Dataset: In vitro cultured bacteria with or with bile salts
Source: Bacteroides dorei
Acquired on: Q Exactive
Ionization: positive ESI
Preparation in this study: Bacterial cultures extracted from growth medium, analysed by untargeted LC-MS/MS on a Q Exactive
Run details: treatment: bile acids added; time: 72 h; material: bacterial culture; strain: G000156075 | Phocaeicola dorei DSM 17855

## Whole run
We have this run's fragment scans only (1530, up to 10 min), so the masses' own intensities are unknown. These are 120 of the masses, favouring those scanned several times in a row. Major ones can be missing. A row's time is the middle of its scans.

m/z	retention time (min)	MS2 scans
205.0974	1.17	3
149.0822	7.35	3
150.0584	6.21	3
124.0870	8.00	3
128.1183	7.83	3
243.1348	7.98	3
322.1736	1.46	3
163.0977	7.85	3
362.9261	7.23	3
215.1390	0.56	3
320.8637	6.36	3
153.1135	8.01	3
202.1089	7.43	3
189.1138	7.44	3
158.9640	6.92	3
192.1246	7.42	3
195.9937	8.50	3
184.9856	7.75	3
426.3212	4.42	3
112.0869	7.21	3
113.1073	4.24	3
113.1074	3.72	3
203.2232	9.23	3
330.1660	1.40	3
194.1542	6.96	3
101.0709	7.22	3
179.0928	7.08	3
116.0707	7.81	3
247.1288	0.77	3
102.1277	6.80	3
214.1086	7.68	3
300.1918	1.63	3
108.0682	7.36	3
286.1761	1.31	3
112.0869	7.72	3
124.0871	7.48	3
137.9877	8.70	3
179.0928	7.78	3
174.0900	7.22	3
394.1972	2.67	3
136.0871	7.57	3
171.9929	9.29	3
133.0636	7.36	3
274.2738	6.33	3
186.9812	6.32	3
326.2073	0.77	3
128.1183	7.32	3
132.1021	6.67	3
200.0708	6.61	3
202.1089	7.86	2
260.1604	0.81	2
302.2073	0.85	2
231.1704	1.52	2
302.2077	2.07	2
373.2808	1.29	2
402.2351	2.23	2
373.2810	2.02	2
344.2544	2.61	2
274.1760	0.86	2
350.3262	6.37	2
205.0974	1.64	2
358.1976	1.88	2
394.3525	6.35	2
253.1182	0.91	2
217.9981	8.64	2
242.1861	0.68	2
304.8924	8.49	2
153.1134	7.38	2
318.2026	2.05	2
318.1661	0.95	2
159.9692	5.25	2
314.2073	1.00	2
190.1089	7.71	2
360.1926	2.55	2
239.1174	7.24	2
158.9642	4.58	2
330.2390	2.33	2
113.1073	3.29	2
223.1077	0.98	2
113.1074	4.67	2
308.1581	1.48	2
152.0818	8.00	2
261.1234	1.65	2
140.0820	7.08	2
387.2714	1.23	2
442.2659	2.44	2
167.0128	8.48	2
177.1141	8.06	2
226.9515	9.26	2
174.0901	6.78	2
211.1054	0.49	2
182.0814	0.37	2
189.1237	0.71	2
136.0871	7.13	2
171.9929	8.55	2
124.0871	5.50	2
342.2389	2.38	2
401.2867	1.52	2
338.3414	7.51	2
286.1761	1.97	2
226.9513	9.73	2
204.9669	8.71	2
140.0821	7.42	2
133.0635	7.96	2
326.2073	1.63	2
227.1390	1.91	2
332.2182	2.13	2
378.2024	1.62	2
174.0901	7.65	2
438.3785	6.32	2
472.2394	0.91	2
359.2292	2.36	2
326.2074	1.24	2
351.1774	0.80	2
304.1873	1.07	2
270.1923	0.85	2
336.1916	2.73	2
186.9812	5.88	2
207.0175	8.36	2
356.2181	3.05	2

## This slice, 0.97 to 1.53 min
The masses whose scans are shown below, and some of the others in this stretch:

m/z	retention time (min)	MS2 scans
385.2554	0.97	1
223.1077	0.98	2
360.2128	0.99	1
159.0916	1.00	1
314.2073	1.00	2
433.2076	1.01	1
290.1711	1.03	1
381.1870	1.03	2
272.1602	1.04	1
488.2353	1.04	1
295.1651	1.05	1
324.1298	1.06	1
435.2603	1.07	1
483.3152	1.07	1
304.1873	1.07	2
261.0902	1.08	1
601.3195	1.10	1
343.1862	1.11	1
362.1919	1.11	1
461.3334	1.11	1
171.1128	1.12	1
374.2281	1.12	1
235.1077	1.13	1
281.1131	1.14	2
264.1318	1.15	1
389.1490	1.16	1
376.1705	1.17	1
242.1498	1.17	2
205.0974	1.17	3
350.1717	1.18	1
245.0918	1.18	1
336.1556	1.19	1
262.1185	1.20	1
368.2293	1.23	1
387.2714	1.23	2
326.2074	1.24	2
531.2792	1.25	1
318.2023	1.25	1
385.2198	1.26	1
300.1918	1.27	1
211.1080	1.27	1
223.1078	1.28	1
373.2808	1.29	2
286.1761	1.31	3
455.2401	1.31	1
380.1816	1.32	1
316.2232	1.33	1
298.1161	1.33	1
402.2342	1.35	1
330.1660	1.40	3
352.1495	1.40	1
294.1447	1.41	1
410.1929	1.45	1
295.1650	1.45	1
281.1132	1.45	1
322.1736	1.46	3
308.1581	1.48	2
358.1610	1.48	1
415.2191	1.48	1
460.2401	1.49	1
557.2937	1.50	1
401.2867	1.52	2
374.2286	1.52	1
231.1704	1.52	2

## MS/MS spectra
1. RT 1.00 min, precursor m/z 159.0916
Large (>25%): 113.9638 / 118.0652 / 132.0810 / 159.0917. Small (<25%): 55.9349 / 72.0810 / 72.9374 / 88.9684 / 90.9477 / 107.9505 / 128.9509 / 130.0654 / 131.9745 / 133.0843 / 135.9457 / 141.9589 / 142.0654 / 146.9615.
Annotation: The ion is C10H11N2+. Possibly formed in the source.
Assigned peaks: 118.0652 = C8H8N+ | 130.0654 = C9H8N+ | 132.0810 = C9H10N+ | 142.0654 = C10H8N+ | 159.0917 = C10H11N2+ precursor

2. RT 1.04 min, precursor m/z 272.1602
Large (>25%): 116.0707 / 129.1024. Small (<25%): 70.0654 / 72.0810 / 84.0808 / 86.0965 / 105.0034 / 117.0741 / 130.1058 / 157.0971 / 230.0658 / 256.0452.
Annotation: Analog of Valylproline (CC(C)C(N)C(=O)N1CCCC1C(=O)O); mass difference +57.0215, +C2H3NO. (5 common, 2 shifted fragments) So [M+H]+ of C12H21N3O4. The scaffold is a hypothesis.
Assigned peaks: 70.0654 = C4H8N+ | 72.0810 = C4H10N+ | 84.0808 = C5H10N+ | 86.0965 = C5H12N+ | 116.0707 = C5H10NO2+ | 129.1024 = C6H13N2O+

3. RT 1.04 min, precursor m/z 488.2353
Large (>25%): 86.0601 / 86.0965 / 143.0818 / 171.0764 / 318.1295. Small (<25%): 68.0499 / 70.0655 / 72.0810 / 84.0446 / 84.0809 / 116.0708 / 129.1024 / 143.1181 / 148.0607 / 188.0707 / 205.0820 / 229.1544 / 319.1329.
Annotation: Ion C20H34N5O9+, likely [M+H]+ of C20H33N5O9; structure open.
Assigned peaks: 68.0499 = C4H6N+ | 70.0655 = C4H8N+ | 72.0810 = C4H10N+ | 84.0446 = C4H6NO+ | 84.0809 = C5H10N+ | 86.0601 = C4H8NO+ | 86.0965 = C5H12N+ | 116.0708 = C5H10NO2+ | 129.1024 = C6H13N2O+ | 143.0818 = C6H11N2O2+ | 143.1181 = C7H15N2O+ | 148.0607 = C5H10NO4+ | 171.0764 = C7H11N2O3+ | 188.0707 = C11H10NO2+ | 205.0820 = C7H13N2O5+ | 229.1544 = C11H21N2O3+ | 318.1295 = C12H20N3O7+
Candidates for C20H33N5O9 [M+H]+, with the chance of each: CC(C)CC(NC(=O)CN)C(=O)N1CC(O)CC1C(=O)NCC(=O)NC(CCC(=O)O)C(=O)O 0.24 | something else 0.76

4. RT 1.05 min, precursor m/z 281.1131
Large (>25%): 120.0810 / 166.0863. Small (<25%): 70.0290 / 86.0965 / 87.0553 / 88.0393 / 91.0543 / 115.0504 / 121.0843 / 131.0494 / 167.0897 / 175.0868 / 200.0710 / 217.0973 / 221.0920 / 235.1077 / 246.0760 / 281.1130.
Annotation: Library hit: Asp-Phe; C13H16N2O5; [M+H]+; C(C(=O)O)C(N)C(O)=NC(Cc1ccccc1)C(=O)O.
Assigned peaks: 70.0290 = C3H4NO+ | 88.0393 = C3H6NO2+ | 91.0543 = C7H7+ benzyl/tropylium | 120.0810 = C8H10N+ phenylalanine immonium | 131.0494 = C9H7O+ | 166.0863 = C9H12NO2+ | 175.0868 = C10H11N2O+ | 200.0710 = C12H10NO2+ | 217.0973 = C12H13N2O2+ | 221.0920 = C11H13N2O3+ (*C(N)C(O)=NC(Cc1ccccc1)C(=O)O) | 235.1077 = C12H15N2O3+ | 246.0760 = C13H12NO4+ | 281.1130 = C13H17N2O5+ precursor

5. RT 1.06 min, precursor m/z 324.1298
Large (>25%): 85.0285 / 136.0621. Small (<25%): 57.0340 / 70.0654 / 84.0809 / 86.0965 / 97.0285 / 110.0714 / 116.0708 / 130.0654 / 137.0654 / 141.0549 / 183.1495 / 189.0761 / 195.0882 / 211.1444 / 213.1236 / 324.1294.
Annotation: Ion C13H18N5O5+, likely [M+H]+ of C13H17N5O5; structure open. Class: Purine nucleosides.
Assigned peaks: 57.0340 = C3H5O+ | 70.0654 = C4H8N+ | 85.0285 = C4H5O2+ | 86.0965 = C5H12N+ | 97.0285 = C5H5O2+ | 116.0708 = C5H10NO2+ | 136.0621 = C5H6N5+ | 141.0549 = C7H9O3+ | 189.0761 = C8H13O5+ | 213.1236 = C10H17N2O3+ | 324.1294 = C13H18N5O5+ precursor
Candidates for C13H17N5O5 [M+H]+, with the chance of each: CCC(=O)OC1C(O)C(CO)OC1n1cnc2c(N)ncnc21 0.23 | CCOC1OC2C(CO)OC(n3cnc4c(N)ncnc43)C2O1 0.12 | CCC(=O)OC1C(CO)OC(n2cnc3c(N)ncnc32)C1O 0.03 | something else 0.62

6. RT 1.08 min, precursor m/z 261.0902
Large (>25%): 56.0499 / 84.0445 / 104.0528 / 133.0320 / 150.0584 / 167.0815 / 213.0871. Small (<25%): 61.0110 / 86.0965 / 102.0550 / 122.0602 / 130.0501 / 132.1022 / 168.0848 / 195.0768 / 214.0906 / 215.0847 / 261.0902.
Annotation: [M+H]+ of PyroGlu-Met (C10H16N2O4S); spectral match. CSCCC(NC(=O)C1CCC(=O)N1)C(=O)O. Compound class: Organic acids and derivatives > Carboxylic acids and derivatives.
Assigned peaks: 84.0445 = C4H6NO+ (*C1CCC(=O)N1) | 86.0965 = C5H12N+ | 102.0550 = C4H8NO2+ | 104.0528 = C4H10NS+ | 122.0602 = C7H8NO+ | 130.0501 = C5H8NO3+ | 132.1022 = C6H14NO2+ | 133.0320 = C5H9O2S+ (*C(CCSC)C(=O)O) | 150.0584 = C5H12NO2S+ (*NC(CCSC)C(=O)O) | 167.0815 = C8H11N2O2+ | 195.0768 = C9H11N2O3+ | 213.0871 = C9H13N2O4+ | 215.0847 = C9H15N2O2S+ | 261.0902 = C10H17N2O4S+ precursor

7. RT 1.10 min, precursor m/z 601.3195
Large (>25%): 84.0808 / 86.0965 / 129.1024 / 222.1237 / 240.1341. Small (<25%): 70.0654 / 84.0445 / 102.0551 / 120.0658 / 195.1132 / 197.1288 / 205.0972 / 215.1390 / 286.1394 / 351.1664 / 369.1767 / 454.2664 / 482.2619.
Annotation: Ion C26H45N6O10+, likely [M+H]+ of C26H44N6O10; structure open. Class: Polypeptides.
Assigned peaks: 70.0654 = C4H8N+ | 84.0445 = C4H6NO+ | 84.0808 = C5H10N+ | 86.0965 = C5H12N+ | 102.0551 = C4H8NO2+ | 120.0658 = C4H10NO3+ | 129.1024 = C6H13N2O+ | 195.1132 = C10H15N2O2+ | 197.1288 = C10H17N2O2+ | 205.0972 = C11H13N2O2+ | 215.1390 = C10H19N2O3+ | 222.1237 = C11H16N3O2+ | 240.1341 = C11H18N3O3+ | 286.1394 = C12H20N3O5+ | 482.2619 = C22H36N5O7+
Candidates for C26H44N6O10 [M+H]+, with the chance of each: CCC(C)C(NC(=O)C(CCC(=O)O)NC(=O)C(CCCCN)NC(=O)C1CCC(=O)N1)C(=O)NC(C(=O)O)C(C)O (in silico) 0.12 | something else 0.88

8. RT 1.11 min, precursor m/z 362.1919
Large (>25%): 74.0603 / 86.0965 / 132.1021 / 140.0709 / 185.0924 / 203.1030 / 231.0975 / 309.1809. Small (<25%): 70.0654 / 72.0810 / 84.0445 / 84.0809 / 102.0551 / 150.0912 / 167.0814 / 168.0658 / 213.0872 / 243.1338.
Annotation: Ion C15H28N3O7+, likely [M+H]+ of C15H27N3O7; structure open.
Assigned peaks: 70.0654 = C4H8N+ | 72.0810 = C4H10N+ | 74.0603 = C3H8NO+ | 84.0445 = C4H6NO+ | 84.0809 = C5H10N+ | 86.0965 = C5H12N+ | 102.0551 = C4H8NO2+ | 132.1021 = C6H14NO2+ | 140.0709 = C7H10NO2+ | 150.0912 = C9H12NO+ | 167.0814 = C8H11N2O2+ | 168.0658 = C8H10NO3+ | 185.0924 = C8H13N2O3+ | 203.1030 = C8H15N2O4+ | 213.0872 = C9H13N2O4+ | 231.0975 = C9H15N2O5+ | 243.1338 = C11H19N2O4+

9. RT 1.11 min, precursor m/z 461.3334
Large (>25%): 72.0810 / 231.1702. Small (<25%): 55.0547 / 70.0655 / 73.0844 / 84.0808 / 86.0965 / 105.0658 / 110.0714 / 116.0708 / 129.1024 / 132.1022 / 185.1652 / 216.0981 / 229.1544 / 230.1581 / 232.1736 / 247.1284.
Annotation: The ion is C22H45N4O6+. Class: Carboxylic acids and derivatives.
Assigned peaks: 70.0655 = C4H8N+ | 72.0810 = C4H10N+ | 84.0808 = C5H10N+ | 86.0965 = C5H12N+ | 105.0658 = C3H9N2O2+ | 116.0708 = C5H10NO2+ | 129.1024 = C6H13N2O+ | 132.1022 = C6H14NO2+ | 229.1544 = C11H21N2O3+ | 231.1702 = C11H23N2O3+
Candidates for C11H22N2O3 [2M+H]+, with the chance of each: Valylleucine, CC(C)CC(NC(=O)C(N)C(C)C)C(=O)O 0.25 | ValylIsoleucine, CCC(C)C(NC(=O)C(N)C(C)C)C(=O)O 0.14 | Leucylvaline, CC(C)CC(N)C(=O)NC(C(=O)O)C(C)C 0.08 | H-Ile-Val-OH, CCC(C)C(N)C(=O)NC(C(=O)O)C(C)C 0.04 | something else 0.49

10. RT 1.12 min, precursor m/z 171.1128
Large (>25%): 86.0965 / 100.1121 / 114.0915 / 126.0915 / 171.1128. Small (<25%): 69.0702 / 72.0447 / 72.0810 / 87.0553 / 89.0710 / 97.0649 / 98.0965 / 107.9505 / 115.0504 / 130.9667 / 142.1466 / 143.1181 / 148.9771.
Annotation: Ion C8H15N2O2+, likely [M+H]+ of C8H14N2O2; structure open.
Assigned peaks: 69.0702 = C5H9+ | 72.0447 = C3H6NO+ | 72.0810 = C4H10N+ | 86.0965 = C5H12N+ | 87.0553 = C3H7N2O+ | 89.0710 = C3H9N2O+ | 97.0649 = C6H9O+ | 98.0965 = C6H12N+ | 100.1121 = C6H14N+ | 114.0915 = C6H12NO+ | 115.0504 = C4H7N2O2+ | 126.0915 = C7H12NO+ | 143.1181 = C7H15N2O+ | 171.1128 = C8H15N2O2+ precursor
Candidates for C8H14N2O2 [M+H]+, with the chance of each: 3-(2-methylpropyl)piperazine-2,5-dione, CC(C)CC1NC(=O)CNC1=O 0.07 | CCC(C)C1NC(=O)CNC1=O 0.03 | something else 0.90

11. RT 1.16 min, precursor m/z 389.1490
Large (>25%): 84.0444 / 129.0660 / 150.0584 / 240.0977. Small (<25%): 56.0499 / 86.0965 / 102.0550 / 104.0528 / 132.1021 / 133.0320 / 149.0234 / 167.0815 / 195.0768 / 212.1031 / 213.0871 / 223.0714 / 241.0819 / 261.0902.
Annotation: Ion C15H25N4O6S+, likely [M+H]+ of C15H24N4O6S; structure open.
Assigned peaks: 56.0499 = C3H6N+ | 84.0444 = C4H6NO+ | 86.0965 = C5H12N+ | 102.0550 = C4H8NO2+ | 104.0528 = C4H10NS+ | 129.0660 = C5H9N2O2+ | 132.1021 = C6H14NO2+ | 133.0320 = C5H9O2S+ | 149.0234 = C8H5O3+ | 150.0584 = C5H12NO2S+ | 167.0815 = C8H11N2O2+ | 195.0768 = C9H11N2O3+ | 212.1031 = C9H14N3O3+ | 213.0871 = C9H13N2O4+ | 223.0714 = C10H11N2O4+ | 240.0977 = C10H14N3O4+ | 241.0819 = C10H13N2O5+ | 261.0902 = C10H17N2O4S+
Candidates for C15H24N4O6S [M+H]+, with the chance of each: CSCCC(NC(=O)C(CCC(N)=O)NC(=O)C1CCC(=O)N1)C(=O)O (in silico) 0.21 | something else 0.79

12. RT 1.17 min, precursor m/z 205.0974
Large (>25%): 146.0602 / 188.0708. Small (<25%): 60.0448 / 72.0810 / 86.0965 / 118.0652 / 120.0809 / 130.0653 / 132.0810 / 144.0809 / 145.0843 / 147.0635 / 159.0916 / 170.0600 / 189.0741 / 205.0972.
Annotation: Tryptophan, C11H12N2O2, [M+H]+, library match (level 2). SMILES NC(Cc1c[nH]c2ccccc12)C(=O)O Ambiguous: O=C(O)CNCc1c[nH]c2ccccc12 fits too. (Organoheterocyclic compounds > Indoles and derivatives).
Assigned peaks: 118.0652 = C8H8N+ | 130.0653 = C9H8N+ | 132.0810 = C9H10N+ | 144.0809 = C10H10N+ | 146.0602 = C9H8NO+ | 159.0916 = C10H11N2+ | 170.0600 = C11H8NO+ | 188.0708 = C11H10NO2+ | 205.0972 = C11H13N2O2+ precursor

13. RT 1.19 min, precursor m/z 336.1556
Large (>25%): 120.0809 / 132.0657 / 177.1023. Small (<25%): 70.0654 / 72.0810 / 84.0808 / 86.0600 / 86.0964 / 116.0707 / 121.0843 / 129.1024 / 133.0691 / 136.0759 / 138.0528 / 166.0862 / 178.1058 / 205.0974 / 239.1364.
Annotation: Ion C16H22N3O5+, likely [M+H]+ of C16H21N3O5; structure open. Class: Carboxylic acids and derivatives.
Assigned peaks: 70.0654 = C4H8N+ | 72.0810 = C4H10N+ | 86.0600 = C4H8NO+ | 86.0964 = C5H12N+ | 116.0707 = C5H10NO2+ | 120.0809 = C8H10N+ | 129.1024 = C6H13N2O+ | 132.0657 = C5H10NO3+ | 166.0862 = C9H12NO2+ | 177.1023 = C10H13N2O+
Candidates for C16H21N3O5 [M+H]+, with the chance of each: NCC(=O)NC(Cc1ccccc1)C(=O)N1CC(O)CC1C(=O)O (in silico) 0.13 | NC(Cc1ccccc1)C(=O)NCC(=O)N1CC(O)CC1C(=O)O (in silico) 0.08 | something else 0.79

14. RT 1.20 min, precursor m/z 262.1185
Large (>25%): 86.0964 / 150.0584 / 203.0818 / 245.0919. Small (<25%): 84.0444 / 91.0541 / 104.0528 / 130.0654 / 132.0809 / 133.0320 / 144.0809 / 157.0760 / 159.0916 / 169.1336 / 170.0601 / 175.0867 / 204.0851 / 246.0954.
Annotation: The ion is C13H16N3O3+.
Assigned peaks: 86.0964 = C5H12N+ | 91.0541 = C7H7+ | 130.0654 = C9H8N+ | 132.0809 = C9H10N+ | 144.0809 = C10H10N+ | 157.0760 = C10H9N2+ | 159.0916 = C10H11N2+ | 170.0601 = C11H8NO+ | 175.0867 = C10H11N2O+ | 203.0818 = C11H11N2O2+ | 245.0919 = C13H13N2O3+
Candidates for C13H15N3O3 [M+H]+, with the chance of each: Trp-gly, NC(Cc1c[nH]c2ccccc12)C(=O)NCC(=O)O 0.11 | something else 0.89

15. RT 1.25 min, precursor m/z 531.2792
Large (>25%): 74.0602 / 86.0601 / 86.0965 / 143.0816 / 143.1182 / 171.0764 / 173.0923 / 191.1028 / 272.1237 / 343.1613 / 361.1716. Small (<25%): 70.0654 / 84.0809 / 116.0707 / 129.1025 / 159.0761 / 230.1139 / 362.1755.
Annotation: Ion C22H39N6O9+, likely [M+H]+ of C22H38N6O9; structure open. Class: Carboxylic acids and derivatives.
Assigned peaks: 70.0654 = C4H8N+ | 74.0602 = C3H8NO+ | 84.0809 = C5H10N+ | 86.0601 = C4H8NO+ | 86.0965 = C5H12N+ | 116.0707 = C5H10NO2+ | 129.1025 = C6H13N2O+ | 143.0816 = C6H11N2O2+ | 143.1182 = C7H15N2O+ | 159.0761 = C6H11N2O3+ | 171.0764 = C7H11N2O3+ | 173.0923 = C7H13N2O3+ | 191.1028 = C7H15N2O4+ | 230.1139 = C9H16N3O4+ | 272.1237 = C11H18N3O5+ | 343.1613 = C14H23N4O6+ | 361.1716 = C14H25N4O7+

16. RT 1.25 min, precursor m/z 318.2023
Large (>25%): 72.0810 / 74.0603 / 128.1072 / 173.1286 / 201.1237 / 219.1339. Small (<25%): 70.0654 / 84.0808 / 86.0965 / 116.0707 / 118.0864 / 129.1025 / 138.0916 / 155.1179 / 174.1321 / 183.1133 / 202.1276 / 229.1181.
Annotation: Ion C14H28N3O5+, likely [M+H]+ of C14H27N3O5; structure open.
Assigned peaks: 70.0654 = C4H8N+ | 72.0810 = C4H10N+ | 74.0603 = C3H8NO+ | 84.0808 = C5H10N+ | 86.0965 = C5H12N+ | 116.0707 = C5H10NO2+ | 118.0864 = C5H12NO2+ | 128.1072 = C7H14NO+ | 129.1025 = C6H13N2O+ | 138.0916 = C8H12NO+ | 155.1179 = C8H15N2O+ | 173.1286 = C8H17N2O2+ | 183.1133 = C9H15N2O2+ | 201.1237 = C9H17N2O3+ | 219.1339 = C9H19N2O4+ | 229.1181 = C10H17N2O4+
Candidates for C14H27N3O5 [M+H]+, with the chance of each: Val-Thr-Val, CC(C)C(N)C(=O)NC(C(=O)NC(C(=O)O)C(C)C)C(C)O 0.49 | something else 0.51

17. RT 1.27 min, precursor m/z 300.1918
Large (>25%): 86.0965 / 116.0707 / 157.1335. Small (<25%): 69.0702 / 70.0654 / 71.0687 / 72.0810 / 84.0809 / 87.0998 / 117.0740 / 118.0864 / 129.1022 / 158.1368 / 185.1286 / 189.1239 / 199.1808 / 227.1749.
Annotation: Comes out with scan 16, and together they fit one molecule, C14H27N3O5, as [M+H]+ there and [M+H-H2O]+ here. That would make the ion C14H26N3O4+.
Assigned peaks: 70.0654 = C4H8N+ | 86.0965 = C5H12N+ | 116.0707 = C5H10NO2+ | 157.1335 = C8H17N2O+ | 185.1286 = C9H17N2O2+ | 199.1808 = C11H23N2O+
Candidates for C14H25N3O4 [M+H]+, with the chance of each: Ala-Ile-Pro, CCC(C)C(NC(=O)C(C)N)C(=O)N1CCCC1C(=O)O 0.11 | Ala-Leu-Pro, CC(C)CC(NC(=O)C(C)N)C(=O)N1CCCC1C(=O)O 0.09 | something else 0.80

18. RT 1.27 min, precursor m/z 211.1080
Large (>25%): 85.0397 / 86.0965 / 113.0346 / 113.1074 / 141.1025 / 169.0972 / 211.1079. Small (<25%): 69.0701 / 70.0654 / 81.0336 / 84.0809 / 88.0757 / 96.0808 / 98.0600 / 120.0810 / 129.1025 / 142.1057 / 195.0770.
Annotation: The ion is C10H15N2O3+. Class: Carboxylic acids and derivatives.
Assigned peaks: 69.0701 = C5H9+ | 70.0654 = C4H8N+ | 81.0336 = C5H5O+ | 84.0809 = C5H10N+ | 85.0397 = C3H5N2O+ | 86.0965 = C5H12N+ | 88.0757 = C4H10NO+ | 96.0808 = C6H10N+ | 98.0600 = C5H8NO+ | 113.0346 = C4H5N2O2+ | 113.1074 = C6H13N2+ | 120.0810 = C8H10N+ | 129.1025 = C6H13N2O+ | 141.1025 = C7H13N2O+ | 169.0972 = C8H13N2O2+ | 195.0770 = C9H11N2O3+ | 211.1079 = C10H15N2O3+ precursor

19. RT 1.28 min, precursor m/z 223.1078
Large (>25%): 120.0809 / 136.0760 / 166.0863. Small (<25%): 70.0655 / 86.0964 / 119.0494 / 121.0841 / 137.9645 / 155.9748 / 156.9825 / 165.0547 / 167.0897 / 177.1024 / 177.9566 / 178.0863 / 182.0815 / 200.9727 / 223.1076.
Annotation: Level 3: C11H14N2O3 | [M+H]+ | Glycyl-L-phenylalanine or isomer | NCC(=O)NC(Cc1ccccc1)C(=O)O.
Assigned peaks: 70.0655 = C4H8N+ | 86.0964 = C5H12N+ | 119.0494 = C8H7O+ | 120.0809 = C8H10N+ | 165.0547 = C9H9O3+ | 166.0863 = C9H12NO2+ | 177.1024 = C10H13N2O+ | 178.0863 = C10H12NO2+ | 223.1076 = C11H15N2O3+ precursor

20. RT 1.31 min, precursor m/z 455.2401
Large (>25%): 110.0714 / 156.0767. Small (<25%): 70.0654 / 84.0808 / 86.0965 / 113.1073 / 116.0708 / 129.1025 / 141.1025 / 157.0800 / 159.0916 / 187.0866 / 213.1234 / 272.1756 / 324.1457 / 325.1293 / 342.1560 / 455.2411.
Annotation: Ion C23H31N6O4+, likely [M+H]+ of C23H30N6O4; structure open. Class: Polypeptides.
Assigned peaks: 70.0654 = C4H8N+ | 86.0965 = C5H12N+ | 110.0714 = C5H8N3+ | 116.0708 = C5H10NO2+ | 141.1025 = C7H13N2O+ | 156.0767 = C6H10N3O2+ | 159.0916 = C10H11N2+ | 342.1560 = C17H20N5O3+ | 455.2411 = C23H31N6O4+ precursor
Candidates for C23H30N6O4 [M+H]+, with the chance of each: CCC(C)C(N)C(=O)NC(Cc1c[nH]c2ccccc12)C(=O)NC(Cc1cnc[nH]1)C(=O)O 0.49 | CC(C)CC(N)C(=O)NC(Cc1c[nH]c2ccccc12)C(=O)NC(Cc1cnc[nH]1)C(=O)O 0.10 | something else 0.41

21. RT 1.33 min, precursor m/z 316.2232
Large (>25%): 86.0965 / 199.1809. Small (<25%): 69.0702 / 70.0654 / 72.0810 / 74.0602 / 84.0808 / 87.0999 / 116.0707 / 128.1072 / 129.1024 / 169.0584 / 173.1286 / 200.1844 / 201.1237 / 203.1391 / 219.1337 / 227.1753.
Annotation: Ion C15H30N3O4+, likely [M+H]+ of C15H29N3O4; structure open.
Assigned peaks: 70.0654 = C4H8N+ | 72.0810 = C4H10N+ | 74.0602 = C3H8NO+ | 86.0965 = C5H12N+ | 116.0707 = C5H10NO2+ | 128.1072 = C7H14NO+ | 129.1024 = C6H13N2O+ | 173.1286 = C8H17N2O2+ | 199.1809 = C11H23N2O+ | 201.1237 = C9H17N2O3+ | 203.1391 = C9H19N2O3+ | 219.1337 = C9H19N2O4+ | 227.1753 = C12H23N2O2+

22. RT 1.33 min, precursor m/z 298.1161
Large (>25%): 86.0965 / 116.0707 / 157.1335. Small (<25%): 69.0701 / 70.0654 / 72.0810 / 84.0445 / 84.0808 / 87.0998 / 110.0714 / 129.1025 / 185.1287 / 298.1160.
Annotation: The ion is C14H17N3NaO3+. Class: Carboxylic acids and derivatives. Another ion of the same compound would help confirm this.
Assigned peaks: 70.0654 = C4H8N+ | 72.0810 = C4H10N+ | 84.0808 = C5H10N+ | 86.0965 = C5H12N+ | 116.0707 = C5H10NO2+ | 129.1025 = C6H13N2O+ | 298.1160 = C14H17N3NaO3+ precursor

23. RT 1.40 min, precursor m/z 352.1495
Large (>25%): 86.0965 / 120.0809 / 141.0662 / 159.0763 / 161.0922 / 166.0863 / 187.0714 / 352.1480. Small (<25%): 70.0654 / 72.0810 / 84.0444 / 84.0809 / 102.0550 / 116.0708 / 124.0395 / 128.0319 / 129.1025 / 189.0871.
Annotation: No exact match. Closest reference: Glu-Val-Phe, CC(C)C(NC(=O)C(N)CCC(=O)O)C(=O)NC(Cc1ccccc1)C(=O)O ([M+H]+ 394.1973), shifted by -42.0470 (-C3H6). 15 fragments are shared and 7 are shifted. Ion C16H22N3O6+, neutral C16H21N3O6. The formula is firmer than the structure.
Assigned peaks: 70.0654 = C4H8N+ | 72.0810 = C4H10N+ | 84.0444 = C4H6NO+ | 84.0809 = C5H10N+ | 86.0965 = C5H12N+ | 102.0550 = C4H8NO2+ | 116.0708 = C5H10NO2+ | 120.0809 = C8H10N+ | 124.0395 = C6H6NO2+ | 129.1025 = C6H13N2O+ | 141.0662 = C6H9N2O2+ | 159.0763 = C6H11N2O3+ | 166.0863 = C9H12NO2+ | 187.0714 = C7H11N2O4+ | 352.1480 = C16H22N3O6+ precursor

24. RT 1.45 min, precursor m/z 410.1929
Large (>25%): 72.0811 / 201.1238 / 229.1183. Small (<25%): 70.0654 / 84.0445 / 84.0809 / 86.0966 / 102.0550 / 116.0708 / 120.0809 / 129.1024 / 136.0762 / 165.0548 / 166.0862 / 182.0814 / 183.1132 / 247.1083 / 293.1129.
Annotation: Ion C19H28N3O7+, likely [M+H]+ of C19H27N3O7; structure open. Class: Polypeptides.
Assigned peaks: 70.0654 = C4H8N+ | 72.0811 = C4H10N+ | 84.0445 = C4H6NO+ | 84.0809 = C5H10N+ | 86.0966 = C5H12N+ | 102.0550 = C4H8NO2+ | 116.0708 = C5H10NO2+ | 120.0809 = C8H10N+ | 129.1024 = C6H13N2O+ | 136.0762 = C8H10NO+ | 165.0548 = C9H9O3+ | 166.0862 = C9H12NO2+ | 182.0814 = C9H12NO3+ | 183.1132 = C9H15N2O2+ | 201.1238 = C9H17N2O3+ | 229.1183 = C10H17N2O4+ | 247.1083 = C13H15N2O3+ | 293.1129 = C14H17N2O5+
Candidates for C19H27N3O7 [M+H]+, with the chance of each: Val-Glu-Tyr, CC(C)C(N)C(=O)NC(CCC(=O)O)C(=O)NC(Cc1ccc(O)cc1)C(=O)O 0.44 | Glu-Val-Tyr, CC(C)C(NC(=O)C(N)CCC(=O)O)C(=O)NC(Cc1ccc(O)cc1)C(=O)O 0.05 | something else 0.51

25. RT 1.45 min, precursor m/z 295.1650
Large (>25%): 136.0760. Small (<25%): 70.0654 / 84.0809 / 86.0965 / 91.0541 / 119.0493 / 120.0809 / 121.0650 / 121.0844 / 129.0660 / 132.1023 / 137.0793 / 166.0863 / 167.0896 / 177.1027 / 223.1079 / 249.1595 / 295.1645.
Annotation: [M+H]+ of H-Tyr-Leu-OH (C15H22N2O4); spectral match. CC(C)CC(NC(=O)C(N)Cc1ccc(O)cc1)C(=O)O A positional isomer or stereoisomer could give the same spectrum. Belongs to Organic acids and derivatives > Carboxylic acids and derivatives.
Assigned peaks: 70.0654 = C4H8N+ | 84.0809 = C5H10N+ | 86.0965 = C5H12N+ | 91.0541 = C7H7+ | 119.0493 = C8H7O+ | 120.0809 = C8H10N+ | 121.0650 = C8H9O+ | 132.1023 = C6H14NO2+ | 136.0760 = C8H10NO+ | 166.0863 = C9H12NO2+ | 177.1027 = C10H13N2O+ | 249.1595 = C14H21N2O2+ | 295.1645 = C15H23N2O4+ precursor

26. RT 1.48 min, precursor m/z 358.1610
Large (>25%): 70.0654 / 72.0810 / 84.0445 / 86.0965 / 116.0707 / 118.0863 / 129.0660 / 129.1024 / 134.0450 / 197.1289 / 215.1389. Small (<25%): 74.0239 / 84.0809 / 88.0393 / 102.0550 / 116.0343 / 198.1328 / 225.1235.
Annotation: The ion is C15H24N3O7+.
Assigned peaks: 70.0654 = C4H8N+ | 72.0810 = C4H10N+ | 74.0239 = C2H4NO2+ | 84.0445 = C4H6NO+ | 84.0809 = C5H10N+ | 86.0965 = C5H12N+ | 88.0393 = C3H6NO2+ | 102.0550 = C4H8NO2+ | 116.0343 = C4H6NO3+ | 116.0707 = C5H10NO2+ | 118.0863 = C5H12NO2+ | 129.0660 = C5H9N2O2+ | 129.1024 = C6H13N2O+ | 134.0450 = C4H8NO4+ | 197.1289 = C10H17N2O2+ | 215.1389 = C10H19N2O3+ | 225.1235 = C11H17N2O3+

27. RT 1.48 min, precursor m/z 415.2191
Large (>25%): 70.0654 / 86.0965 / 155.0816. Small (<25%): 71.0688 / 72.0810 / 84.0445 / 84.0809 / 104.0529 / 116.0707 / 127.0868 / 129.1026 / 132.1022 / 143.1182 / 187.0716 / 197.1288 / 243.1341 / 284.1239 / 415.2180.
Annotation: Ion C18H31N4O7+, likely [M+H]+ of C18H30N4O7; structure open.
Assigned peaks: 70.0654 = C4H8N+ | 72.0810 = C4H10N+ | 84.0445 = C4H6NO+ | 84.0809 = C5H10N+ | 86.0965 = C5H12N+ | 116.0707 = C5H10NO2+ | 127.0868 = C6H11N2O+ | 129.1026 = C6H13N2O+ | 132.1022 = C6H14NO2+ | 143.1182 = C7H15N2O+ | 155.0816 = C7H11N2O2+ | 187.0716 = C7H11N2O4+ | 197.1288 = C10H17N2O2+ | 243.1341 = C11H19N2O4+ | 284.1239 = C12H18N3O5+ | 415.2180 = C18H31N4O7+ precursor
Candidates for C18H30N4O7 [M+H]+, with the chance of each: CCC(C)C(NC(=O)C(CCC(=O)O)NC(=O)CNC(=O)C1CCCN1)C(=O)O (in silico) 0.10 | CC(C)CC(NC(=O)C(CCC(=O)O)NC(=O)CNC(=O)C1CCCN1)C(=O)O (in silico) 0.09 | something else 0.81

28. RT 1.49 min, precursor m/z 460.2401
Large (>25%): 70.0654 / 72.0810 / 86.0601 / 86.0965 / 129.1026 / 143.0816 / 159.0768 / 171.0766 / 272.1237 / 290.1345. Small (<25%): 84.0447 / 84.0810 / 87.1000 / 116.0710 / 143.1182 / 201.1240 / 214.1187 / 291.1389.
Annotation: Ion C19H34N5O8+, likely [M+H]+ of C19H33N5O8; structure open.
Assigned peaks: 70.0654 = C4H8N+ | 72.0810 = C4H10N+ | 84.0447 = C4H6NO+ | 84.0810 = C5H10N+ | 86.0601 = C4H8NO+ | 86.0965 = C5H12N+ | 116.0710 = C5H10NO2+ | 129.1026 = C6H13N2O+ | 143.0816 = C6H11N2O2+ | 143.1182 = C7H15N2O+ | 159.0768 = C6H11N2O3+ | 171.0766 = C7H11N2O3+ | 201.1240 = C9H17N2O3+ | 214.1187 = C9H16N3O3+ | 272.1237 = C11H18N3O5+ | 290.1345 = C11H20N3O6+

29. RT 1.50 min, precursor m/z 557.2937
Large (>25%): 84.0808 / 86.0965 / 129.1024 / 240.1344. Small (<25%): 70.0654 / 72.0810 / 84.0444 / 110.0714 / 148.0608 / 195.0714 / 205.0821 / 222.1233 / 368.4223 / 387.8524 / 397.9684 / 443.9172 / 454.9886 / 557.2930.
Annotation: The ion is C24H41N6O9+. Class: Polypeptides.
Assigned peaks: 70.0654 = C4H8N+ | 72.0810 = C4H10N+ | 84.0444 = C4H6NO+ | 84.0808 = C5H10N+ | 86.0965 = C5H12N+ | 110.0714 = C5H8N3+ | 129.1024 = C6H13N2O+ | 148.0608 = C5H10NO4+ | 205.0821 = C7H13N2O5+ | 222.1233 = C11H16N3O2+ | 240.1344 = C11H18N3O3+ | 557.2930 = C24H41N6O9+ precursor

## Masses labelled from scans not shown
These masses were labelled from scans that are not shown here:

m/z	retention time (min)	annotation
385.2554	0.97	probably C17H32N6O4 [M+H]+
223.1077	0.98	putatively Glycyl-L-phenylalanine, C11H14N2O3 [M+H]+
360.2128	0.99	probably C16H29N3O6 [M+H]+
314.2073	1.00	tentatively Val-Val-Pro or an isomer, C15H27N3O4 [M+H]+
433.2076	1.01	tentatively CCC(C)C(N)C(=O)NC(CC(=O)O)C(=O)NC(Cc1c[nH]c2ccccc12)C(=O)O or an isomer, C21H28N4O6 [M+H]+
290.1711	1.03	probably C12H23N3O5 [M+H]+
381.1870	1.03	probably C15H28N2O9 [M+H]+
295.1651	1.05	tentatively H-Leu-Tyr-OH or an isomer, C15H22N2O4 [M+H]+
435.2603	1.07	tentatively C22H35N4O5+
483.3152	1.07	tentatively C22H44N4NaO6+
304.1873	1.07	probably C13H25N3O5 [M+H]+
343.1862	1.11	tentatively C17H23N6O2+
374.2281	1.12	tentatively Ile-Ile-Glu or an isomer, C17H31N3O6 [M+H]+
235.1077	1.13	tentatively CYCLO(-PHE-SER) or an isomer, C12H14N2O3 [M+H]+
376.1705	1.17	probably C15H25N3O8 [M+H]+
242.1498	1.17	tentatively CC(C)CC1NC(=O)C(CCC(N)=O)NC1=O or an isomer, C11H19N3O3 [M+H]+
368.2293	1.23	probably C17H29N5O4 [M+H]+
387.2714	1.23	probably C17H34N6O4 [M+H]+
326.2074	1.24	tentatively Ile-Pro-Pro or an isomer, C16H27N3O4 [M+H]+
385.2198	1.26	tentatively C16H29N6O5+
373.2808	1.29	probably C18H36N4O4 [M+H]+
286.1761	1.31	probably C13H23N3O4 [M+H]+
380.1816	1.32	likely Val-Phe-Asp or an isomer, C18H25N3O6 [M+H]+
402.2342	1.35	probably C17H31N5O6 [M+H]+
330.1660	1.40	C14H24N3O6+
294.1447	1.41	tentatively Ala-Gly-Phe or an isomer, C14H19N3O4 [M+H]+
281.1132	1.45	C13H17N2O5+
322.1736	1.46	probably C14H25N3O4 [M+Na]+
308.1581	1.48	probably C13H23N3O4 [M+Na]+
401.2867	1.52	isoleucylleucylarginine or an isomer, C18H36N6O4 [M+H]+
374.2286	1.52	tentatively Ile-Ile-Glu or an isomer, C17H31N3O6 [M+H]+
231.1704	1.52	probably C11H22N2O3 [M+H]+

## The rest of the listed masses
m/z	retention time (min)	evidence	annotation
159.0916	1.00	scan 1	C10H11N2+
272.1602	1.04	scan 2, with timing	probably [M+H-H2O]+ of the molecule that gives 290.1711 (C12H23N3O5)
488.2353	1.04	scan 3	probably C20H33N5O9 [M+H]+
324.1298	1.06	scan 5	probably C13H17N5O5 [M+H]+
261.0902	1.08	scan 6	putatively PyroGlu-Met, C10H16N2O4S [M+H]+
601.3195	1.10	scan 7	probably C26H44N6O10 [M+H]+
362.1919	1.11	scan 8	probably C15H27N3O7 [M+H]+
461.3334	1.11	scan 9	C22H45N4O6+
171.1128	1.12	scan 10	probably C8H14N2O2 [M+H]+
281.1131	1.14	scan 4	putatively Asp-Phe, C13H16N2O5 [M+H]+
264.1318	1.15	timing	probably [M+Na]+ of the molecule that gives 242.1498 (tentatively CC(C)CC1NC(=O)C(CCC(N)=O)NC1=O or an isomer)
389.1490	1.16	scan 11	probably C15H24N4O6S [M+H]+
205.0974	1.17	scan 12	putatively Tryptophan or an isomer, C11H12N2O2 [M+H]+
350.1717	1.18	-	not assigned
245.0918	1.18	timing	probably [M+H-2H2O]+ of the molecule that gives 281.1131 (putatively Asp-Phe)
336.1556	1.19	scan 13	probably C16H21N3O5 [M+H]+
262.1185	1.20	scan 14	C13H16N3O3+
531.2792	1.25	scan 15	probably C22H38N6O9 [M+H]+
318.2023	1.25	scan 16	probably C14H27N3O5 [M+H]+
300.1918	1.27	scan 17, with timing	probably [M+H-H2O]+ of the molecule that gives 318.2023 (C14H27N3O5)
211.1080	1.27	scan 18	C10H15N2O3+
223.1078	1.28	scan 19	tentatively Glycyl-L-phenylalanine or an isomer, C11H14N2O3 [M+H]+
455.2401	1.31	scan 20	probably C23H30N6O4 [M+H]+
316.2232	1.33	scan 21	probably C15H29N3O4 [M+H]+
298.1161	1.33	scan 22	probably C14H17N3NaO3+
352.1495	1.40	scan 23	probably C16H21N3O6 [M+H]+
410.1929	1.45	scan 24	probably C19H27N3O7 [M+H]+
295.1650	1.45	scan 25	putatively H-Tyr-Leu-OH or an isomer, C15H22N2O4 [M+H]+
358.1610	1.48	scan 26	C15H24N3O7+
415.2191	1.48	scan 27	probably C18H30N4O7 [M+H]+
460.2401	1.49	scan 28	probably C19H33N5O8 [M+H]+
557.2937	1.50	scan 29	C24H41N6O9+

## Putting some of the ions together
- At 1.03 min, 2 masses probably come from one molecule, C12H23N3O5: 290.1711 [M+H]+ and 272.1602 [M+H-H2O]+.
- At 1.14 min, 2 masses probably come from one molecule, putatively Asp-Phe (C13H16N2O5): 281.1131 [M+H]+ and 245.0918 [M+H-2H2O]+.
- At 1.17 min, 2 masses probably come from one molecule, tentatively CC(C)CC1NC(=O)C(CCC(N)=O)NC1=O or an isomer (C11H19N3O3): 242.1498 [M+H]+ and 264.1318 [M+Na]+.
- At 1.25 min, 2 masses probably come from one molecule, C14H27N3O5: 318.2023 [M+H]+ and 300.1918 [M+H-H2O]+.